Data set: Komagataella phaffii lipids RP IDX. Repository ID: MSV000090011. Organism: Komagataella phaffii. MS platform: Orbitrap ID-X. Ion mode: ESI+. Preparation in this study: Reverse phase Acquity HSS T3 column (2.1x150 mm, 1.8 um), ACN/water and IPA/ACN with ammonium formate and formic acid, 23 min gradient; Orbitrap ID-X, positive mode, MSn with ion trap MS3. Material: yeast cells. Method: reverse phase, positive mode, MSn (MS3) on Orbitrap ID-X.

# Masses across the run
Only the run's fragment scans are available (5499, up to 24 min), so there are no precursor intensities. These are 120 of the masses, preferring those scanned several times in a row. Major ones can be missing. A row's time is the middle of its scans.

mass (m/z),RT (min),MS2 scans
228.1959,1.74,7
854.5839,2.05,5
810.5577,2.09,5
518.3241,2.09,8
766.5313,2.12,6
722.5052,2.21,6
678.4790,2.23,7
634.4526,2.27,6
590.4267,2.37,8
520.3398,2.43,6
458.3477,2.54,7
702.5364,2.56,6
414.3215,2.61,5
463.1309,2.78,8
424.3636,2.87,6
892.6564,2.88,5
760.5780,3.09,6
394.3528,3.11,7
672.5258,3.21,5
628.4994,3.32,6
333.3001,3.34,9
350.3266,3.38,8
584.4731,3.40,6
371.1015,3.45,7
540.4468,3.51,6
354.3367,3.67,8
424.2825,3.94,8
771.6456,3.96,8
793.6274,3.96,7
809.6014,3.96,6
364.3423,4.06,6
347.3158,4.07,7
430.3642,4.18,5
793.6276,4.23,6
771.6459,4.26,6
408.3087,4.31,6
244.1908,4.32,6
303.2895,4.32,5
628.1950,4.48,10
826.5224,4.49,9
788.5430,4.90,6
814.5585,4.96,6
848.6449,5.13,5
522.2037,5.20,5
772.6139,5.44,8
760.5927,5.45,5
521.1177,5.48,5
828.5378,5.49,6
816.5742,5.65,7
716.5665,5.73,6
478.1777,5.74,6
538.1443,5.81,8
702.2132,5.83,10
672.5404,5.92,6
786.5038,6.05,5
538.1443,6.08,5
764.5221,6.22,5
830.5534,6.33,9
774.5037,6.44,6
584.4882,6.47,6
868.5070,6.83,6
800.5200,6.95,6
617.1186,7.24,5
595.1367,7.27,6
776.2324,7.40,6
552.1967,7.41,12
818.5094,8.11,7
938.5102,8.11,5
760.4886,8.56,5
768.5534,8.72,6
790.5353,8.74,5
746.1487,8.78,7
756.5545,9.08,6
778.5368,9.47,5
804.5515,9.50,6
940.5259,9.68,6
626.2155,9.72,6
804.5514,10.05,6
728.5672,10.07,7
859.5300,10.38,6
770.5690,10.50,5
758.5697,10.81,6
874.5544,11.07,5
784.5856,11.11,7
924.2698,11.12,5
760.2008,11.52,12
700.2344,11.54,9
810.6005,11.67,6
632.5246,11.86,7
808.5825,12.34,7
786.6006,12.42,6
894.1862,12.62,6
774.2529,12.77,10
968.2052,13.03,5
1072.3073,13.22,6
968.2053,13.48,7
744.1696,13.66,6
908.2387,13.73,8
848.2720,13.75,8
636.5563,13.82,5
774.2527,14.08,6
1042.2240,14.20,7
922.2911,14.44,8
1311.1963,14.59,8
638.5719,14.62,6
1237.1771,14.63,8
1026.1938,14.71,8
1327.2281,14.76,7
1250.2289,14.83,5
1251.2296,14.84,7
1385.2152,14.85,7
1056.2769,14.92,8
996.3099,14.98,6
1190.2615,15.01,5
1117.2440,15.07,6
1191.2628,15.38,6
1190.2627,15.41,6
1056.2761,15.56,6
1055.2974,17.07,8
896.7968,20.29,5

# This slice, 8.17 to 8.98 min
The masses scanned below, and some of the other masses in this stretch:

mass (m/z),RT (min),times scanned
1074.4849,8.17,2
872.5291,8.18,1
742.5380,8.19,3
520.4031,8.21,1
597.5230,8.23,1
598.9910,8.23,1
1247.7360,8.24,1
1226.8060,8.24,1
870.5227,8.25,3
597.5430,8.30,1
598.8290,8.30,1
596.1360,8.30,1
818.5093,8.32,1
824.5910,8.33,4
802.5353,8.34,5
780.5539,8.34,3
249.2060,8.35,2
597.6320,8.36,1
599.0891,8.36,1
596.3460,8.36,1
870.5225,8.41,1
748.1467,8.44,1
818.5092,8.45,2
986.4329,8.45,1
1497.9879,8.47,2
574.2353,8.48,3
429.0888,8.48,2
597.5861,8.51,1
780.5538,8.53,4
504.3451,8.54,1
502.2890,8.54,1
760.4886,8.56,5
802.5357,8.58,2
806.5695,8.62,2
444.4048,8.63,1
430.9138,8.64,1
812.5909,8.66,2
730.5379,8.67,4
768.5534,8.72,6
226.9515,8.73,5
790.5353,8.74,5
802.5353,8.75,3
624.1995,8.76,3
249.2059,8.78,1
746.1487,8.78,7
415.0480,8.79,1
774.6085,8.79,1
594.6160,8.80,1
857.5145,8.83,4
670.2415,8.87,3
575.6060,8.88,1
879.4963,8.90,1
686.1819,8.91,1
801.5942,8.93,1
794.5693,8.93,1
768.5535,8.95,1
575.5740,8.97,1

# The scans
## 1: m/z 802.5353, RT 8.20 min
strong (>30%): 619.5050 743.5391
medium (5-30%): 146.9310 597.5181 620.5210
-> The ion is C44H78NNaO8P+. A better scan would help confirm this.

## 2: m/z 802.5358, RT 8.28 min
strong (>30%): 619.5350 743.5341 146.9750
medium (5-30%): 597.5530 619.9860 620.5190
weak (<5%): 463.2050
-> Ion formula probably C44H78NNaO8P+. A better scan would help confirm this.
Annotated peaks:
743.5341 C43H77NaO6P+ loss of CHNO2

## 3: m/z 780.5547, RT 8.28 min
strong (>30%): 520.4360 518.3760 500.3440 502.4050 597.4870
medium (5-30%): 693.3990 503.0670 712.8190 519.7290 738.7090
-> Tentatively the lipid PC 36:5 (C44H78NO8P, [M+H]+). A better scan would help confirm this.
Annotated peaks:
597.4870 C39H65O4+ loss of C5H14NO4P
520.4360 C32H58NO4+
518.3760 C31H53NO3P+

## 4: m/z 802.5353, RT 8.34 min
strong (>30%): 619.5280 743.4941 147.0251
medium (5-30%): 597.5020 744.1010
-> Likely the lipid PC 36:5 (C44H78NO8P, [M+Na]+). A better scan would help confirm this.
Annotated peaks:
619.5280 C39H71O5+ loss of C5H7NNaO3P
597.5020 C43H65O+

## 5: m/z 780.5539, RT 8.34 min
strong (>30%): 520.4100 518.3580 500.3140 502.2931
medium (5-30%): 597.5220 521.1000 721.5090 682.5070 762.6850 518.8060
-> Ion formula probably C44H79NO8P+.
Annotated peaks:
682.5070 C43H71O4P+•
597.5220 C40H69O3+ loss of C4H10NO5P
520.4100 C32H56O5+•
518.3580 C27H53NO6P+
502.2931 C25H45NO7P+
500.3140 C26H47NO6P+

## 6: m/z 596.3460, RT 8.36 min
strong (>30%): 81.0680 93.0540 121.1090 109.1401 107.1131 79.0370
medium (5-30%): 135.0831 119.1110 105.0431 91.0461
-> By mass alone: 93.0540 C3H9O3+.

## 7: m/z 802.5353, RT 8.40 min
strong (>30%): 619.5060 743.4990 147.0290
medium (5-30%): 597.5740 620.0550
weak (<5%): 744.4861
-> Likely the lipid PC 36:5 (C44H78NO8P, [M+Na]+). A better scan would help confirm this.
Annotated peaks:
147.0290 C5H7O5+

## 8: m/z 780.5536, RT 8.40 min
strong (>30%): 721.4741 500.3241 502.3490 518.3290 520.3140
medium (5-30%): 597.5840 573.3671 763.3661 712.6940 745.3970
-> Ion formula probably C44H79NO8P+.
Annotated peaks:
597.5840 C41H75NO+•
502.3490 C23H53NO8P+
500.3241 C27H49O6P+•

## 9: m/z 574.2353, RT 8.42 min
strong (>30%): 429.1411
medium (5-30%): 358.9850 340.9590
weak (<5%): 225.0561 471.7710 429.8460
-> Candidate ion formulas, none certain: C30H35F3N3O3S+, score 0.32.

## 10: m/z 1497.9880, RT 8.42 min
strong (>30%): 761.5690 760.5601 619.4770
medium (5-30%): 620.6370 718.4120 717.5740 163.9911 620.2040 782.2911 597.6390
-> Ion formula probably C82H144N2NaO16P2+. This ion alone may not settle the call. Much of the strong signal is not assigned to this ion.

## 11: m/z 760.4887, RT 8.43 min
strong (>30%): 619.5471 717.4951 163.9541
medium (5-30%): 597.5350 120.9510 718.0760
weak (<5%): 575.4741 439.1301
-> The ion is C41H72NNaO8P+. A better scan would help confirm this.

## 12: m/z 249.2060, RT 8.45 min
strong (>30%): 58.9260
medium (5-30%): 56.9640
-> The ion is C13H29O4+. A better scan would help confirm this. Much of the strong signal is not assigned to this ion.

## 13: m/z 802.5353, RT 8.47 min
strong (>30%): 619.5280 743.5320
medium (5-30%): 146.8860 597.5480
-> Likely formula C44H78NO8P ([M+Na]+, ion C44H78NNaO8P+). A better scan would help confirm this.
Annotated peaks:
619.5280 C39H71O5+ loss of C5H7NNaO3P

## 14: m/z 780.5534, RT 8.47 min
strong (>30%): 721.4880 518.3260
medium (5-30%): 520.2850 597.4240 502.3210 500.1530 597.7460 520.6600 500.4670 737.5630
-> Ion formula probably C44H79NO8P+. Much of the strong signal is not assigned to this ion.

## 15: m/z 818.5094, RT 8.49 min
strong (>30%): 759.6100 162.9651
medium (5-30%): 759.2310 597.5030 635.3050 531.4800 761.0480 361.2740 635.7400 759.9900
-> Ion formula probably C44H78KNO8P+. This ion alone may not settle the call.

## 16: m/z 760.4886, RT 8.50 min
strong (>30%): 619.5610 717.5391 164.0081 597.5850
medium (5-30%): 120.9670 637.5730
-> Ion formula probably C41H72NNaO8P+.

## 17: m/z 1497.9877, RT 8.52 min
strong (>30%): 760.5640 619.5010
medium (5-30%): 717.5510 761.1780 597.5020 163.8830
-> Ion formula probably C82H144N2NaO16P2+. This ion alone may not settle the call. Much of the strong signal is not assigned to this ion.

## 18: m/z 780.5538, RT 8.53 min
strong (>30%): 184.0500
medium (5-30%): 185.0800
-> Ion formula probably C44H79NO8P+.
Annotated peaks:
185.0800 C9H13O4+

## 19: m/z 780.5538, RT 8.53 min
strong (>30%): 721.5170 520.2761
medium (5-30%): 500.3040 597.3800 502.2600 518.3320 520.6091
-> Tentatively the lipid PC 36:5 (C44H79NO8P, [M]+).

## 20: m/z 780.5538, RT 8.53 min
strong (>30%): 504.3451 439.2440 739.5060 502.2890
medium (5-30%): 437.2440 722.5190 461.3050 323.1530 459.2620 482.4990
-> Ion formula probably C44H79NO8P+.
Annotated peaks:
504.3451 C26H51NO6P+
461.3050 C27H44NO3P+•
439.2440 C20H40O8P+
437.2440 C24H38O5P+

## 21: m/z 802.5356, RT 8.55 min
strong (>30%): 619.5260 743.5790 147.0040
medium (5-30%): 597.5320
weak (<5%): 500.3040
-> Likely formula C44H78NO8P ([M+Na]+, ion C44H78NNaO8P+). A better scan would help confirm this.
Annotated peaks:
619.5260 C37H72NaO5+ loss of C7H6NO3P
147.0040 C6H4NaO3+

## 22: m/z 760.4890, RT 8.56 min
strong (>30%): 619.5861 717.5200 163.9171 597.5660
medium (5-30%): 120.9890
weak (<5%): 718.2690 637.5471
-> The ion is C41H72NNaO8P+. A better scan would help confirm this.

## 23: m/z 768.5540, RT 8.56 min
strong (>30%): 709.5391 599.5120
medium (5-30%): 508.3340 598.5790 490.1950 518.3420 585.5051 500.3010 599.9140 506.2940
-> Ion formula probably C43H79NO8P+.

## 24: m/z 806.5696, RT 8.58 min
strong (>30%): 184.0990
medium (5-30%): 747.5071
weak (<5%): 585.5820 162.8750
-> Ion formula probably C46H81NO8P+. Much of the strong signal is not assigned to this ion.

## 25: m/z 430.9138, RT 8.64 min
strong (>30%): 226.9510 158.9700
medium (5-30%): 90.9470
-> Reads as salt cluster ion.

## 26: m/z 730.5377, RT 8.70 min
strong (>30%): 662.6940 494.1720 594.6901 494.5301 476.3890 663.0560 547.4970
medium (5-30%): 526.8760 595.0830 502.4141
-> Ion formula probably C40H77NO8P+. Much of the strong signal is not assigned to this ion.

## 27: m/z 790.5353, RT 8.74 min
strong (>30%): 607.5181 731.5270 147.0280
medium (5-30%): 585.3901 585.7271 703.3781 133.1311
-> Likely formula C43H78NO8P ([M+Na]+, ion C43H78NNaO8P+). A better scan would help confirm this.
Annotated peaks:
607.5181 C36H73NaO3P+ loss of C7H5NO5
585.3901 C32H58O7P+
147.0280 C5H7O5+

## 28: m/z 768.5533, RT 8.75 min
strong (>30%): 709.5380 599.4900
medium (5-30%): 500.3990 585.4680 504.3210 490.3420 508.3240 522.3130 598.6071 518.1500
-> Appears at about the same time as scan 27, and the two masses fit one molecule, C43H78NO8P, as [M+Na]+ there and [M+H]+ here. That would make the ion C43H79NO8P+.
Annotated peaks:
709.5380 C41H76NO6P+•
599.4900 C38H65NO4+•

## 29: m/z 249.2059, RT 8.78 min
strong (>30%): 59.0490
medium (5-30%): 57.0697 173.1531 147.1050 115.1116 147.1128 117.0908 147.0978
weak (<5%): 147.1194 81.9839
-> Likely formula C13H28O4 ([M+H]+, ion C13H29O4+).
Annotated peaks:
173.1531 C10H21O2+ loss of C3H8O2
117.0908 C6H13O2+ loss of C7H16O2
115.1116 C7H15O+ loss of C6H14O3
59.0490 C3H7O+ loss of C10H22O3
57.0697 C4H9+ loss of C9H20O4
Structure candidates for C13H28O4 [M+H]+, most likely first:
Tri(propylene glycol) butyl ether, CCCCOCC(C)OCC(C)OCC(C)O, p=0.11
2-[2-(2-butoxypropoxy)propoxy]propan-1-ol, CCCCOC(C)COC(C)COC(C)CO, p=0.04
3-[3-(3-butoxypropoxy)propoxy]propan-1-ol, CCCCOCCCOCCCOCCCO, p=0.03
other, p=0.82

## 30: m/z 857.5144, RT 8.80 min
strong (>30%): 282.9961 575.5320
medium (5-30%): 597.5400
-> Ion formula probably C43H79NaO13P+. A better scan would help confirm this.

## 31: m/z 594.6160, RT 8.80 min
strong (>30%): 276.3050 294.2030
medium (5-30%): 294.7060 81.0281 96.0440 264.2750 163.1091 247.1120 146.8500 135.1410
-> By mass alone: 96.0440 C5H6NO+.

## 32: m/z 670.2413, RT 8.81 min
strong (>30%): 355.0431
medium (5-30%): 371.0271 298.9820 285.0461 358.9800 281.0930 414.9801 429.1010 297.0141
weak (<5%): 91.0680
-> Reads as siloxane background ion. A better scan would help confirm this.

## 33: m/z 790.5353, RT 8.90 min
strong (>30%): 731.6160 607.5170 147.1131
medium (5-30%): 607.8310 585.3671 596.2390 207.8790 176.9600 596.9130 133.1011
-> Ion formula probably C43H78NNaO8P+. A better scan would help confirm this.

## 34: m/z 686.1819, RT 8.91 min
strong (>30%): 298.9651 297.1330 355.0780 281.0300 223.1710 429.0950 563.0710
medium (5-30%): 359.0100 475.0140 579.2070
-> Reads as siloxane background ion. A better scan would help confirm this.

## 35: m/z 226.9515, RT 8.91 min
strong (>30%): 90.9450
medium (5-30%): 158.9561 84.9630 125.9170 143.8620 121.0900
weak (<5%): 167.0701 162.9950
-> Reads as salt cluster ion.

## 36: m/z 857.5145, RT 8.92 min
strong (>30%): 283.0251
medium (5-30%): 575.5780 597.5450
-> Ion formula probably C43H79NaO13P+.

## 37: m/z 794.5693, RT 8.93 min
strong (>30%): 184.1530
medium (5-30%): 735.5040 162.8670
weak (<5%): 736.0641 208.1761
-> Ion formula probably C45H81NO8P+. Much of the strong signal is not assigned to this ion.

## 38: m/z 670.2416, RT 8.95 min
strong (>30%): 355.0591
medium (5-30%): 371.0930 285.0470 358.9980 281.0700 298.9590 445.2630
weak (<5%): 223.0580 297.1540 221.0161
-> Reads as siloxane background ion. A better scan would help confirm this.

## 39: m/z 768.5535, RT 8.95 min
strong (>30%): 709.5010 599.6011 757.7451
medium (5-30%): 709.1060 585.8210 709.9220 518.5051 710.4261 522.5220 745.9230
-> Ion formula probably C43H79NO8P+.

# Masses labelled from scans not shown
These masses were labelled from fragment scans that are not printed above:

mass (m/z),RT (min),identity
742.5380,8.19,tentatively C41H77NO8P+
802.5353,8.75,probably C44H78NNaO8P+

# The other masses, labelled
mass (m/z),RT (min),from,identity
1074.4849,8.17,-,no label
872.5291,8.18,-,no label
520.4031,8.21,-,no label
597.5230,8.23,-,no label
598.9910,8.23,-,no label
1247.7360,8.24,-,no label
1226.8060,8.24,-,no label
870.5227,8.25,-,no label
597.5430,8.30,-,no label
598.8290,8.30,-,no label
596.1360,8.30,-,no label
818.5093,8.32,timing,probably [M+K]+ of the molecule that gives 802.5353 (likely PC 36:5)
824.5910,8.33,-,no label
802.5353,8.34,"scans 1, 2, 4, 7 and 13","likely PC 36:5, C44H78NO8P [M+Na]+"
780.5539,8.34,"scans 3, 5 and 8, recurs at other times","tentatively PC 36:5, C44H78NO8P [M+H]+ (perhaps background, or a peak's tail)"
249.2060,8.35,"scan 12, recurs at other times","probably C13H29O4+ (the spectrum may be mixed) (perhaps background, or a peak's tail)"
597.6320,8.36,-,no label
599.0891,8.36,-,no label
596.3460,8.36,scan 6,no label
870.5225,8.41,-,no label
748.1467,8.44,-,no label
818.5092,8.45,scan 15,tentatively C44H78KNO8P+
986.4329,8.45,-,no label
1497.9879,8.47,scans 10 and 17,tentatively C82H144N2NaO16P2+ (the spectrum may be mixed)
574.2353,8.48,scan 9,no label
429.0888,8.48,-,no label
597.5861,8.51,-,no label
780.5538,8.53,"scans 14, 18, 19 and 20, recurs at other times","tentatively PC 36:5, C44H79NO8P [M]+ (perhaps background, or a peak's tail)"
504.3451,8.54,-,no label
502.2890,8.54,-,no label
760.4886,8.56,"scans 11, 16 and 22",probably C41H72NNaO8P+
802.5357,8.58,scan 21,probably C44H78NO8P [M+Na]+
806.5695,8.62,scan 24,tentatively C46H81NO8P+ (the spectrum may be mixed)
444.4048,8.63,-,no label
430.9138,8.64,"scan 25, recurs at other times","probably a salt cluster ion (perhaps background, or a peak's tail)"
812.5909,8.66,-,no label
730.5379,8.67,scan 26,tentatively C40H77NO8P+ (the spectrum may be mixed)
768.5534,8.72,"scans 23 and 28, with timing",probably [M+H]+ of the molecule that gives 790.5353 (C43H78NO8P)
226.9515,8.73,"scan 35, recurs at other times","probably a salt cluster ion (perhaps background, or a peak's tail)"
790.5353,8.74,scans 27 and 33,probably C43H78NO8P [M+Na]+
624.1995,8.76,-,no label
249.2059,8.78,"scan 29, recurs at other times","probably C13H28O4 [M+H]+ (perhaps background, or a peak's tail)"
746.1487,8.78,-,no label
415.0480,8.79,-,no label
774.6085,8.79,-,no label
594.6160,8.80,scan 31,no label
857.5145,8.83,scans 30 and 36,tentatively C43H79NaO13P+
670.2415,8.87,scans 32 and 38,probably a siloxane background ion
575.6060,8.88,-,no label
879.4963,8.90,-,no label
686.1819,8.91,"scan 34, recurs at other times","probably a siloxane background ion (perhaps background, or a peak's tail)"
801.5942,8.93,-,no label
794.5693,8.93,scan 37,tentatively C45H81NO8P+ (the spectrum may be mixed)
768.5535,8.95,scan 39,tentatively C43H79NO8P+
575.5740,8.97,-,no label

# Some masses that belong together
- At 8.34 min, 2 masses probably come from one molecule, likely PC 36:5 (C44H78NO8P): 802.5353 [M+Na]+ and 818.5093 [M+K]+.
- At 8.74 min, 2 masses probably come from one molecule, C43H78NO8P: 790.5353 [M+Na]+ and 768.5534 [M+H]+.